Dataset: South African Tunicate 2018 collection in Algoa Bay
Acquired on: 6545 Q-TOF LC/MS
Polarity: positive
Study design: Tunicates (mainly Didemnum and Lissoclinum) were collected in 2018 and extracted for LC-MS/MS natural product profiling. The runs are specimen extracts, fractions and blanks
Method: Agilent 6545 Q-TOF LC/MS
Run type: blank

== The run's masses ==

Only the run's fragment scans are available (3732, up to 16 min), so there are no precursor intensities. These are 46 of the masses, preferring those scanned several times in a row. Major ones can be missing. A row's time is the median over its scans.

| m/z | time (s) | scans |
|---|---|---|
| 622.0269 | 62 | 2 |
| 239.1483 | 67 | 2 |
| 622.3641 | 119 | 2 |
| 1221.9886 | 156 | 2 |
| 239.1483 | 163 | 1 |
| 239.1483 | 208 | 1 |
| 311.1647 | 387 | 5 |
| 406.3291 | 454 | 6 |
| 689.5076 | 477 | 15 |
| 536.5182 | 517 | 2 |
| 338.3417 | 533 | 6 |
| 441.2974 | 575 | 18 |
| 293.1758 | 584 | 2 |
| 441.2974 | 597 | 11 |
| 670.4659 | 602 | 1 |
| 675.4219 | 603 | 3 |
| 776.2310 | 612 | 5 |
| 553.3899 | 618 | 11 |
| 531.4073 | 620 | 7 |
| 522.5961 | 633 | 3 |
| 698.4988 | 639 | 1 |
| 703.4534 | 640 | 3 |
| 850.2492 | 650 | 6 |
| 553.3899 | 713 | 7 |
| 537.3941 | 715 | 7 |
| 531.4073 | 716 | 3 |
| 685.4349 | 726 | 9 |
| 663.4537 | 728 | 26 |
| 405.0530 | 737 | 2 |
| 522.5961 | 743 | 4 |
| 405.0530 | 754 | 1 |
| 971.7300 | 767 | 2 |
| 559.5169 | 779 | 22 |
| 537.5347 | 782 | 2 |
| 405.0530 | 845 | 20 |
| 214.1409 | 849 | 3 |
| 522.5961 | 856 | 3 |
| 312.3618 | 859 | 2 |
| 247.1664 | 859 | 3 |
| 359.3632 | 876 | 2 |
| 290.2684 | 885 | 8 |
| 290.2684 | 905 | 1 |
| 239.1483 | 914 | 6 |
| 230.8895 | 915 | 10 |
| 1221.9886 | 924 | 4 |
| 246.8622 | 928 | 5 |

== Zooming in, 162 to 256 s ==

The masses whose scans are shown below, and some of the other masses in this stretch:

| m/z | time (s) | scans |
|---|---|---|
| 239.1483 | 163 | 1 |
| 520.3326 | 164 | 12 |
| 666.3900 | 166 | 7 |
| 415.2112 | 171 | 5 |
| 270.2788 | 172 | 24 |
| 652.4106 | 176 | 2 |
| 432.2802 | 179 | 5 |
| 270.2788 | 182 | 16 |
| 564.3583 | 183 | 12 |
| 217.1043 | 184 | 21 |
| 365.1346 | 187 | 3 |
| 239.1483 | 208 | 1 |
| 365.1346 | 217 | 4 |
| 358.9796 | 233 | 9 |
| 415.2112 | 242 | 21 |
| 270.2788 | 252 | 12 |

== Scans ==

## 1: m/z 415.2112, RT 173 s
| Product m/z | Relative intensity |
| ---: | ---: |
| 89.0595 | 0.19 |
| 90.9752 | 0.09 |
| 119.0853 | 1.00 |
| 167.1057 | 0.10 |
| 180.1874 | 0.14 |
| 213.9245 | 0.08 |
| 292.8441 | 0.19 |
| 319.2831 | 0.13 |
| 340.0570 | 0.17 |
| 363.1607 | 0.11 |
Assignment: Ion formula probably C24H31O6+. (p = 0.71).
Chance of each structure: Schizandrin, COc1cc2c(c(OC)c1OC)-c1c(cc(OC)c(OC)c1OC)CC(C)(O)C(C)C2 as [M+H-H2O]+ (16%); Dimethyldibenzylidene sorbitol, Cc1ccc(C2OC3COC(c4ccc(C)c(C)c4)OC3C(C(O)CO)O2)cc1C as [M+H]+ (4%); other (80%)
Annotated peaks: 119.0853 C9H11+; 167.1057 C10H15O2+; 363.1607 C23H23O4+

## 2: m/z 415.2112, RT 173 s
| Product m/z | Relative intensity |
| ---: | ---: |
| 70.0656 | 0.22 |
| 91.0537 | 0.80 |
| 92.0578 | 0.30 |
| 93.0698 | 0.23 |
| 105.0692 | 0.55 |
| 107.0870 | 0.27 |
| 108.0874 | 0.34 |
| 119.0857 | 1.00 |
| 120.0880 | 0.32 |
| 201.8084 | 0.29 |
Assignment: By mass alone: 119.0857 C9H11+, 105.0692 C8H9+, 93.0698 C7H9+, 91.0537 C7H7+, 70.0656 C4H8N+.

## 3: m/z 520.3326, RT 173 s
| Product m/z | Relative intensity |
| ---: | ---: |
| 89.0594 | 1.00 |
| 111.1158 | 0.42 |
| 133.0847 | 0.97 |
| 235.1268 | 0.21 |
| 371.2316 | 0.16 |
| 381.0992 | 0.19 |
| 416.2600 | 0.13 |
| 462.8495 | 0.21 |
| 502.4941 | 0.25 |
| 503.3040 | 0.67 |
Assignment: Likely undecaethylene glycol, OCCOCCOCCOCCOCCOCCOCCOCCOCCOCCOCCO (C22H46O12, [M+NH4]+). (p = 0.87).
Chance of each structure for C22H46O12 [M+NH4]+: undecaethylene glycol, OCCOCCOCCOCCOCCOCCOCCOCCOCCOCCOCCO (87%); other (13%)
Annotated peaks: 89.0594 C4H9O2+; 111.1158 C8H15+; 371.2316 C19H33NO6+•; 503.3040 C22H47O12+ loss of NH3

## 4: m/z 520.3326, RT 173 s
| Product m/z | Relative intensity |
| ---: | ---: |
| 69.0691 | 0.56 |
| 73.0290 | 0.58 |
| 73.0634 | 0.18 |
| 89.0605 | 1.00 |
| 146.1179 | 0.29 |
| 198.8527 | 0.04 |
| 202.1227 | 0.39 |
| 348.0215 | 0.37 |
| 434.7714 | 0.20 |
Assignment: Ion formula probably C22H50NO12+. (p = 0.72).
Annotated peaks: 69.0691 C5H9+; 73.0290 C3H5O2+; 89.0605 C4H9O2+; 202.1227 C13H16NO+

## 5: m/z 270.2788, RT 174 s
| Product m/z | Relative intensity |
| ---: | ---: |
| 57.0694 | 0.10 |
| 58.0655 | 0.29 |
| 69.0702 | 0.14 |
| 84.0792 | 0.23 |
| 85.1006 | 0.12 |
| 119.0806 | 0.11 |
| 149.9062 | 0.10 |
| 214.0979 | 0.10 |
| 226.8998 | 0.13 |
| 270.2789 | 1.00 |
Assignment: Composition C17H36NO+; not identified further.

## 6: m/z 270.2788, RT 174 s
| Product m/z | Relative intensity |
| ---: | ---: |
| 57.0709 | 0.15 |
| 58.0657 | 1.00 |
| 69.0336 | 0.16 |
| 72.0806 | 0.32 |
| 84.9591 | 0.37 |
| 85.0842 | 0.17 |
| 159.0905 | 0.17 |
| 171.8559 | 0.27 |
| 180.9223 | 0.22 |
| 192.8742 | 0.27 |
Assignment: Ion formula probably C17H36NO+. Some main peaks are unassigned, so the spectrum may be mixed.

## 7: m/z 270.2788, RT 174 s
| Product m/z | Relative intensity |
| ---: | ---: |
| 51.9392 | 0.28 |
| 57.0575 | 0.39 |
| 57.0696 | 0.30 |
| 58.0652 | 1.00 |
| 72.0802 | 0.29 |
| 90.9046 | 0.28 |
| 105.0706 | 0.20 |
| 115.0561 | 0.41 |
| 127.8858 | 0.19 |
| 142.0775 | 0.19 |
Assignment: Ion formula probably C17H36NO+. (p = 0.70).
Annotated peaks: 57.0696 C4H9+; 58.0652 C3H8N+; 72.0802 C4H10N+

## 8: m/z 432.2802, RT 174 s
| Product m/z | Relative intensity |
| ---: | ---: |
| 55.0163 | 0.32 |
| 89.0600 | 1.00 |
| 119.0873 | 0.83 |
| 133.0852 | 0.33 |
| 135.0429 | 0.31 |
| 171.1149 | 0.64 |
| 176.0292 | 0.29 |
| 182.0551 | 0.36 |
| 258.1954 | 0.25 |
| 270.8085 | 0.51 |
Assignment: Ion formula probably C18H42NO10+. A better scan would help confirm this. Some main peaks are unassigned, so the spectrum may be mixed.

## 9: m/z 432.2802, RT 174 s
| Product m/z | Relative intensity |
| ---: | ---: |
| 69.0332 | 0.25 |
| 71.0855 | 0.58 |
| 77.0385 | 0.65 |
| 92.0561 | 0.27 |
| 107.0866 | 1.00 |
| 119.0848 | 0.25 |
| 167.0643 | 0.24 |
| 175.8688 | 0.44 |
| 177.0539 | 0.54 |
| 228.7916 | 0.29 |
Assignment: Composition C18H42NO10+; not identified further. A better scan would help confirm this.

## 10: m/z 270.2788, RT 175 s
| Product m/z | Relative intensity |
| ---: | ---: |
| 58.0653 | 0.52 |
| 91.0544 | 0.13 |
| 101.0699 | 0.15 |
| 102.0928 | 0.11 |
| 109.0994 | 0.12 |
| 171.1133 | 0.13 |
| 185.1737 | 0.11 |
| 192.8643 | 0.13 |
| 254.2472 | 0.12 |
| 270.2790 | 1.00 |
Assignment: Ion formula probably C17H36NO+.

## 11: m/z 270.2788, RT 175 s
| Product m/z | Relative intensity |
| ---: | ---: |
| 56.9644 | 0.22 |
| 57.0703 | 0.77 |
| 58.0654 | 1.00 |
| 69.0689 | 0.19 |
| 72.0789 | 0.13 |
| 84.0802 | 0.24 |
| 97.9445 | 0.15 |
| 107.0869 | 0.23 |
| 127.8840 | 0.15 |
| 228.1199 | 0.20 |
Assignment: C17H36NO+; most likely C17H35NO as [M+H]+. No structure assigned. A better scan would help confirm this. (p = 0.79).
Annotated peaks: 57.0703 C4H9+; 58.0654 C3H8N+; 69.0689 C5H9+; 84.0802 C5H10N+

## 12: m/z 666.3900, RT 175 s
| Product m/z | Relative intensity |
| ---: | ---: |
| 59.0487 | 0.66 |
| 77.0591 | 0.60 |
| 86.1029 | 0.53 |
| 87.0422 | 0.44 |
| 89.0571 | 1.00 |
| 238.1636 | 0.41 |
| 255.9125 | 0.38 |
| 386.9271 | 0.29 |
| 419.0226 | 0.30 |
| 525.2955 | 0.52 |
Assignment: By mass alone: 77.0591 C3H9O2+, 59.0487 C3H7O+.

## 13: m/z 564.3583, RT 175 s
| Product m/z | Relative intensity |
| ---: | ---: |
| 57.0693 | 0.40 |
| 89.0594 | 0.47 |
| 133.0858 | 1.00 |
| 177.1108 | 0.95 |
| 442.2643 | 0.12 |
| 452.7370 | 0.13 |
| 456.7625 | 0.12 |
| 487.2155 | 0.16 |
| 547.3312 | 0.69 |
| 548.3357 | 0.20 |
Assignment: Tentatively dodecaethylene glycol, OCCOCCOCCOCCOCCOCCOCCOCCOCCOCCOCCOCCO (C24H50O13, [M+NH4]+). A better scan would help confirm this. (p = 0.70).
Chance of each structure for C24H50O13 [M+NH4]+: dodecaethylene glycol, OCCOCCOCCOCCOCCOCCOCCOCCOCCOCCOCCOCCO (70%); other (30%)
Annotated peaks: 57.0693 C4H9+; 89.0594 C4H9O2+; 133.0858 C6H13O3+; 547.3312 C24H51O13+ loss of NH3

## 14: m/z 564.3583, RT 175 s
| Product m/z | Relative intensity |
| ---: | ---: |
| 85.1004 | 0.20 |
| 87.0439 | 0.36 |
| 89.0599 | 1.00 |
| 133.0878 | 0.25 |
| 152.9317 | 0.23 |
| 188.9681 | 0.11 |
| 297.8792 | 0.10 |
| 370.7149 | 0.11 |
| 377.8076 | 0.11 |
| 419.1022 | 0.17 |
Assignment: Ion formula probably C24H54NO13+. (p = 0.74).
Annotated peaks: 85.1004 C6H13+; 87.0439 C4H7O2+; 89.0599 C4H9O2+

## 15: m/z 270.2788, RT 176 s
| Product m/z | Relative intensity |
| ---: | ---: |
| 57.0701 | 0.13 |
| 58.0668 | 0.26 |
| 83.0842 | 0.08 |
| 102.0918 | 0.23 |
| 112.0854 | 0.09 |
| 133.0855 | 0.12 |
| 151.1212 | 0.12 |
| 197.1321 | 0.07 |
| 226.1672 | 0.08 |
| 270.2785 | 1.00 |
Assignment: C17H36NO+; most likely C17H35NO as [M+H]+. No structure assigned.

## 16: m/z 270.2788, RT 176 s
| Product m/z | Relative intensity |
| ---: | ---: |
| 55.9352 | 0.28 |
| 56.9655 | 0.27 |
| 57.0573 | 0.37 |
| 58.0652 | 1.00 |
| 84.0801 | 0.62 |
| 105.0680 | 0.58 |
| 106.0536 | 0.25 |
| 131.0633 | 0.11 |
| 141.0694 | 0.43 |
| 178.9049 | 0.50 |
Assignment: Ion formula probably C17H36NO+.

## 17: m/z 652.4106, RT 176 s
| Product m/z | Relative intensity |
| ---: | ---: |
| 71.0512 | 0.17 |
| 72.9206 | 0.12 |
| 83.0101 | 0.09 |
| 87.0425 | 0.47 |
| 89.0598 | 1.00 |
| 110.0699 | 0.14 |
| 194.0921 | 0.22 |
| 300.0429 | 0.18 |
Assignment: Composition C28H62NO15+; not identified further. A better scan would help confirm this.

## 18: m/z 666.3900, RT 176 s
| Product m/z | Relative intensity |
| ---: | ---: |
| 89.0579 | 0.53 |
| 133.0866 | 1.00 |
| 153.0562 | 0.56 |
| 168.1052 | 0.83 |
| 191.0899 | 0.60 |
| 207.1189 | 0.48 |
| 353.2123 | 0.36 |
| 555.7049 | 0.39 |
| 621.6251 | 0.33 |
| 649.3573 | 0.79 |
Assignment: By mass alone: 133.0866 C6H13O3+.

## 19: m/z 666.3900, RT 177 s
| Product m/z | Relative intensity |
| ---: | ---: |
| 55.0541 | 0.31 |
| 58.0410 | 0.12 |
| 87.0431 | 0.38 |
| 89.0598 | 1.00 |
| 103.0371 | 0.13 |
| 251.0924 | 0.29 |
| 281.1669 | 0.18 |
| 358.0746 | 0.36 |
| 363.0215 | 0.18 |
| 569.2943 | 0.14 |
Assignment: By mass alone: 89.0598 C4H9O2+, 87.0431 C4H7O2+, 55.0541 C4H7+.

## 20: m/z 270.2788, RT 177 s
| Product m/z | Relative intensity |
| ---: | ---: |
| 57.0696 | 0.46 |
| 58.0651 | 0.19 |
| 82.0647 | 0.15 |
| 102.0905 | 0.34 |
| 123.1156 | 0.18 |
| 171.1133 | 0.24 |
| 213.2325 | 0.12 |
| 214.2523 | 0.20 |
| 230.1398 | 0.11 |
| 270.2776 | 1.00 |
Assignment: Ion formula probably C17H36NO+. (p = 0.82).
Chance of each structure for C17H35NO [M+H]+: Capsi-amide, CC(=O)NCCCCCCCCCCCCC(C)C (37%); other (63%)
Annotated peaks: 57.0696 C4H9+; 58.0651 C3H8N+; 82.0647 C5H8N+; 102.0905 C5H12NO+; 214.2523 C14H32N+ loss of C3H4O; 270.2776 C17H36NO+ (precursor)

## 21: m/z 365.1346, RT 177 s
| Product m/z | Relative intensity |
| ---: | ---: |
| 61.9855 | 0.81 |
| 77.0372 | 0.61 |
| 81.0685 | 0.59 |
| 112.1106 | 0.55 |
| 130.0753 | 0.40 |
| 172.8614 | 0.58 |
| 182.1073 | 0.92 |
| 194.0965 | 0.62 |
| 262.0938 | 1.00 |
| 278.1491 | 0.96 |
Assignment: Ion formula probably C20H22NaO5+. A better scan would help confirm this. Some main peaks are unassigned, so the spectrum may be mixed.

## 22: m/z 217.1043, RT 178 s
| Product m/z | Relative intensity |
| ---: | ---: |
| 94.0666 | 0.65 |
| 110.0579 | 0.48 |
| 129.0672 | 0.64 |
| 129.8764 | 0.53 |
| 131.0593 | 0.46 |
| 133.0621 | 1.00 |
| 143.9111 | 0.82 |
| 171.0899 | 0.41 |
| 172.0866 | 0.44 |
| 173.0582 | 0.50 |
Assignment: No annotation.

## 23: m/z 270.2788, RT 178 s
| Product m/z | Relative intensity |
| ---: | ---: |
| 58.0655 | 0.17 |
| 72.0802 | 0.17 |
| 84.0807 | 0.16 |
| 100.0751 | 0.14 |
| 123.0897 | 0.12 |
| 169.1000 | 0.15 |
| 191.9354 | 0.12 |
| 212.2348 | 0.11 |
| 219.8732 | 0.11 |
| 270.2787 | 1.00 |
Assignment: Ion formula probably C17H36NO+.

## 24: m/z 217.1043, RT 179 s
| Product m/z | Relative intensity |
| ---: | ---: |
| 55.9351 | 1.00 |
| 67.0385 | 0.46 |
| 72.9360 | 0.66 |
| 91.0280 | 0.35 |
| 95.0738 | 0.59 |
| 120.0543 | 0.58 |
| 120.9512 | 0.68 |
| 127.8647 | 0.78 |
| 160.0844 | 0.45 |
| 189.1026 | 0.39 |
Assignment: Not annotated.

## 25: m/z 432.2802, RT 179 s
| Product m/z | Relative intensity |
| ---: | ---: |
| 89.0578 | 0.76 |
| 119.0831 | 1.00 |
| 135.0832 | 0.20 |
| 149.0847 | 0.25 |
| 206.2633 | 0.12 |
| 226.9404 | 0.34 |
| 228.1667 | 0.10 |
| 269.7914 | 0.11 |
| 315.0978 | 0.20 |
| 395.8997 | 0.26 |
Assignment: Composition C18H42NO10+; not identified further. A better scan would help confirm this. Some main peaks are unassigned, so the spectrum may be mixed.

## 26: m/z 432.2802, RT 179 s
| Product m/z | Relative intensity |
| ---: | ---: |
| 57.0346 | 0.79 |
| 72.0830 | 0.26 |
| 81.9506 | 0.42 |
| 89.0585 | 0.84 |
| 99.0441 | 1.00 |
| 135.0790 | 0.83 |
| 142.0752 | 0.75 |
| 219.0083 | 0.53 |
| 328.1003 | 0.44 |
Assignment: Ion formula probably C18H42NO10+. A better scan would help confirm this.

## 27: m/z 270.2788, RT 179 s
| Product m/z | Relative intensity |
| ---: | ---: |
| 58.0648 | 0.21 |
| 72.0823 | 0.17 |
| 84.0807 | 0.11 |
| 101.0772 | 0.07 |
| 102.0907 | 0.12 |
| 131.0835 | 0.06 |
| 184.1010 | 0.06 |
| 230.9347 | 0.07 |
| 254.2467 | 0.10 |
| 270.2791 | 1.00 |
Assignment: Ion formula probably C17H36NO+.

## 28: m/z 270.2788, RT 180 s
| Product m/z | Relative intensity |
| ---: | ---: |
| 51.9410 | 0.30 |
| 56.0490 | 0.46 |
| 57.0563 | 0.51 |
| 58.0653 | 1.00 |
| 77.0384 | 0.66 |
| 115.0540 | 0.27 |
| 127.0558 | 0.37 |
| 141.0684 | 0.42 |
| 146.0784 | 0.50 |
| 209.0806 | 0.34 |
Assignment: Composition C17H36NO+; not identified further. A better scan would help confirm this.

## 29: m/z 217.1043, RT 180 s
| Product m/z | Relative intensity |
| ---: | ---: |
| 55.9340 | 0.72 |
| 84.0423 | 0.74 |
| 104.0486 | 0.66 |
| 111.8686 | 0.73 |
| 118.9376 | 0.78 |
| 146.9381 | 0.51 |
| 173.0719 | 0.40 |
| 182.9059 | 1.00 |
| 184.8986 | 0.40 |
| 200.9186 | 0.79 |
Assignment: By mass alone: 104.0486 C7H6N+.

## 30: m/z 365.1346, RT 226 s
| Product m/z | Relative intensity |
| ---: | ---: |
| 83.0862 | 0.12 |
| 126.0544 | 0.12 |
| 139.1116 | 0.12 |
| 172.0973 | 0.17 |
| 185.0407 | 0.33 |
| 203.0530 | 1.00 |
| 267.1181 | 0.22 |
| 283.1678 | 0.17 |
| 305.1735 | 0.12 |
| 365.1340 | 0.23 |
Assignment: Ion formula probably C20H22NaO5+. A better scan would help confirm this.

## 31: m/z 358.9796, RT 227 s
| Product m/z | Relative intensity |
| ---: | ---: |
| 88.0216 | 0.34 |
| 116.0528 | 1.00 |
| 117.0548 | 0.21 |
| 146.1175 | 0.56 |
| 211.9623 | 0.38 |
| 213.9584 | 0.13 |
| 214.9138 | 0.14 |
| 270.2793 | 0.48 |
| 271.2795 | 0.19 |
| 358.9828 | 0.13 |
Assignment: By mass alone: 146.1175 C7H16NO2+.

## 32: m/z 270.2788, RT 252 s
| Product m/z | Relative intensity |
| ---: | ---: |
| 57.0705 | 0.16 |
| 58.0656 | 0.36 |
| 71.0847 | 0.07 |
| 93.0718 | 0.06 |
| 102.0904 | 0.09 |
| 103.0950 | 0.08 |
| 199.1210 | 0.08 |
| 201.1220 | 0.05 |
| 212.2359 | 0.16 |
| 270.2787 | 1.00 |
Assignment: C17H36NO+; most likely C17H35NO as [M+H]+. No structure assigned. (p = 0.77).
Annotated peaks: 57.0705 C4H9+; 58.0656 C3H8N+; 71.0847 C5H11+; 102.0904 C5H12NO+; 270.2787 C17H36NO+ (precursor)

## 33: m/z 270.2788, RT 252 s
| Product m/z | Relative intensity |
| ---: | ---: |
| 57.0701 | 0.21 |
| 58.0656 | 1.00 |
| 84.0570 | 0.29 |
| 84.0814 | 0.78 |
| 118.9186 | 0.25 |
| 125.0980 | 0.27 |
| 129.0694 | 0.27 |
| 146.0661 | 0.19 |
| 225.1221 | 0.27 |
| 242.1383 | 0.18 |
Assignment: Ion formula probably C17H36NO+.

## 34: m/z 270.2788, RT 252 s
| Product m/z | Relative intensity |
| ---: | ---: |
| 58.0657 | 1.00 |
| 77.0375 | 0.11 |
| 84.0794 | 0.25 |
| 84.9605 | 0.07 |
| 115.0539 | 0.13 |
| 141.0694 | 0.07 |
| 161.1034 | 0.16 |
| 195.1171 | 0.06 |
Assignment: Composition C17H36NO+; not identified further. A better scan would help confirm this. (p = 0.94).
Annotated peaks: 58.0657 C3H8N+

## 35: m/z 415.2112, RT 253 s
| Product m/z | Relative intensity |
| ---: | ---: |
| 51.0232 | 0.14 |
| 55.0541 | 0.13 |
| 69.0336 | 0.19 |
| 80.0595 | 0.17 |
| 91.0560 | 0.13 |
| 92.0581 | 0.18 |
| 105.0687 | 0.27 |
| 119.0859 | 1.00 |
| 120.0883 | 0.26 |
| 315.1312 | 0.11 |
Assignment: Ion formula probably C24H31O6+. (p = 0.87).
Annotated peaks: 51.0232 C4H3+; 55.0541 C4H7+; 69.0336 C4H5O+; 119.0859 C9H11+

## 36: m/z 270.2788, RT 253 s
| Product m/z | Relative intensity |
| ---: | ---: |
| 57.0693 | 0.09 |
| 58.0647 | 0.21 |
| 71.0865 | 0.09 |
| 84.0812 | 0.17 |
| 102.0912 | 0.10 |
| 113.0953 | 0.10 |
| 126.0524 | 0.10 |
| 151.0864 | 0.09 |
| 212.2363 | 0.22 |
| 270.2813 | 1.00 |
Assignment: Candidate ion formulas, none certain: C17H36NO+ 0.51. The first would be C17H35NO as [M+H]+. Assuming C17H36NO+: assigned ions: 212.2363 C14H30N+, 113.0953 C7H13O+, 102.0912 C5H12NO+, 84.0812 C5H10N+, 58.0647 C3H8N+, 57.0693 C4H9+.

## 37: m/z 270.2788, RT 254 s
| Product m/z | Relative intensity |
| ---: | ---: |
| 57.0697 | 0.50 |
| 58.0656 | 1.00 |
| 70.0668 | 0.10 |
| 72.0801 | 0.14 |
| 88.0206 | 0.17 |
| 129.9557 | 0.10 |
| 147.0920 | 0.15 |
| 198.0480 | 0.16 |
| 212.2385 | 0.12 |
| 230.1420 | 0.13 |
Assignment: Ion formula probably C17H36NO+. (p = 0.85).
Annotated peaks: 57.0697 C4H9+; 58.0656 C3H8N+; 72.0801 C4H10N+

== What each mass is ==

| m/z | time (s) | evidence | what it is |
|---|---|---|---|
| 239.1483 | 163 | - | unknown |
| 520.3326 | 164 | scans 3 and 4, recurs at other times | likely undecaethylene glycol, C22H46O12 [M+NH4]+, usually a lab contaminant (perhaps background, or a peak's tail) |
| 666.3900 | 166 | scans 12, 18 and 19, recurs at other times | unknown (perhaps background, or a peak's tail) |
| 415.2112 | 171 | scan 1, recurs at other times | tentatively C24H31O6+ (perhaps background, or a peak's tail) |
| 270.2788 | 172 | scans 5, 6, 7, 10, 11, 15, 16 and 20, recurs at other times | probably C17H35NO [M+H]+ (perhaps background, or a peak's tail) |
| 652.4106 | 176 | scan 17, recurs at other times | probably C28H62NO15+ (perhaps background, or a peak's tail) |
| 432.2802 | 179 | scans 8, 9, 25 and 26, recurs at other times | tentatively C18H42NO10+ (the spectrum may be mixed) (perhaps background, or a peak's tail) |
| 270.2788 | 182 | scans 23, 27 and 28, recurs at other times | tentatively C17H36NO+ (perhaps background, or a peak's tail) |
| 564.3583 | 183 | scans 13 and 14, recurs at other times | tentatively dodecaethylene glycol, C24H50O13 [M+NH4]+, usually a lab contaminant (perhaps background, or a peak's tail) |
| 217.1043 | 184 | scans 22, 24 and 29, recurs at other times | unknown (perhaps background, or a peak's tail) |
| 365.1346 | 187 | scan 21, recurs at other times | tentatively C20H22NaO5+ (the spectrum may be mixed) (perhaps background, or a peak's tail) |
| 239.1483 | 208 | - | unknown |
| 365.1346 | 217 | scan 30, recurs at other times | tentatively C20H22NaO5+ (perhaps background, or a peak's tail) |
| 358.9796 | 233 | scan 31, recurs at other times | unknown (perhaps background, or a peak's tail) |
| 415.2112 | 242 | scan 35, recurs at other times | tentatively C24H31O6+ (perhaps background, or a peak's tail) |
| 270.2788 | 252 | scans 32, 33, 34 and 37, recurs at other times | probably C17H35NO [M+H]+ (perhaps background, or a peak's tail) |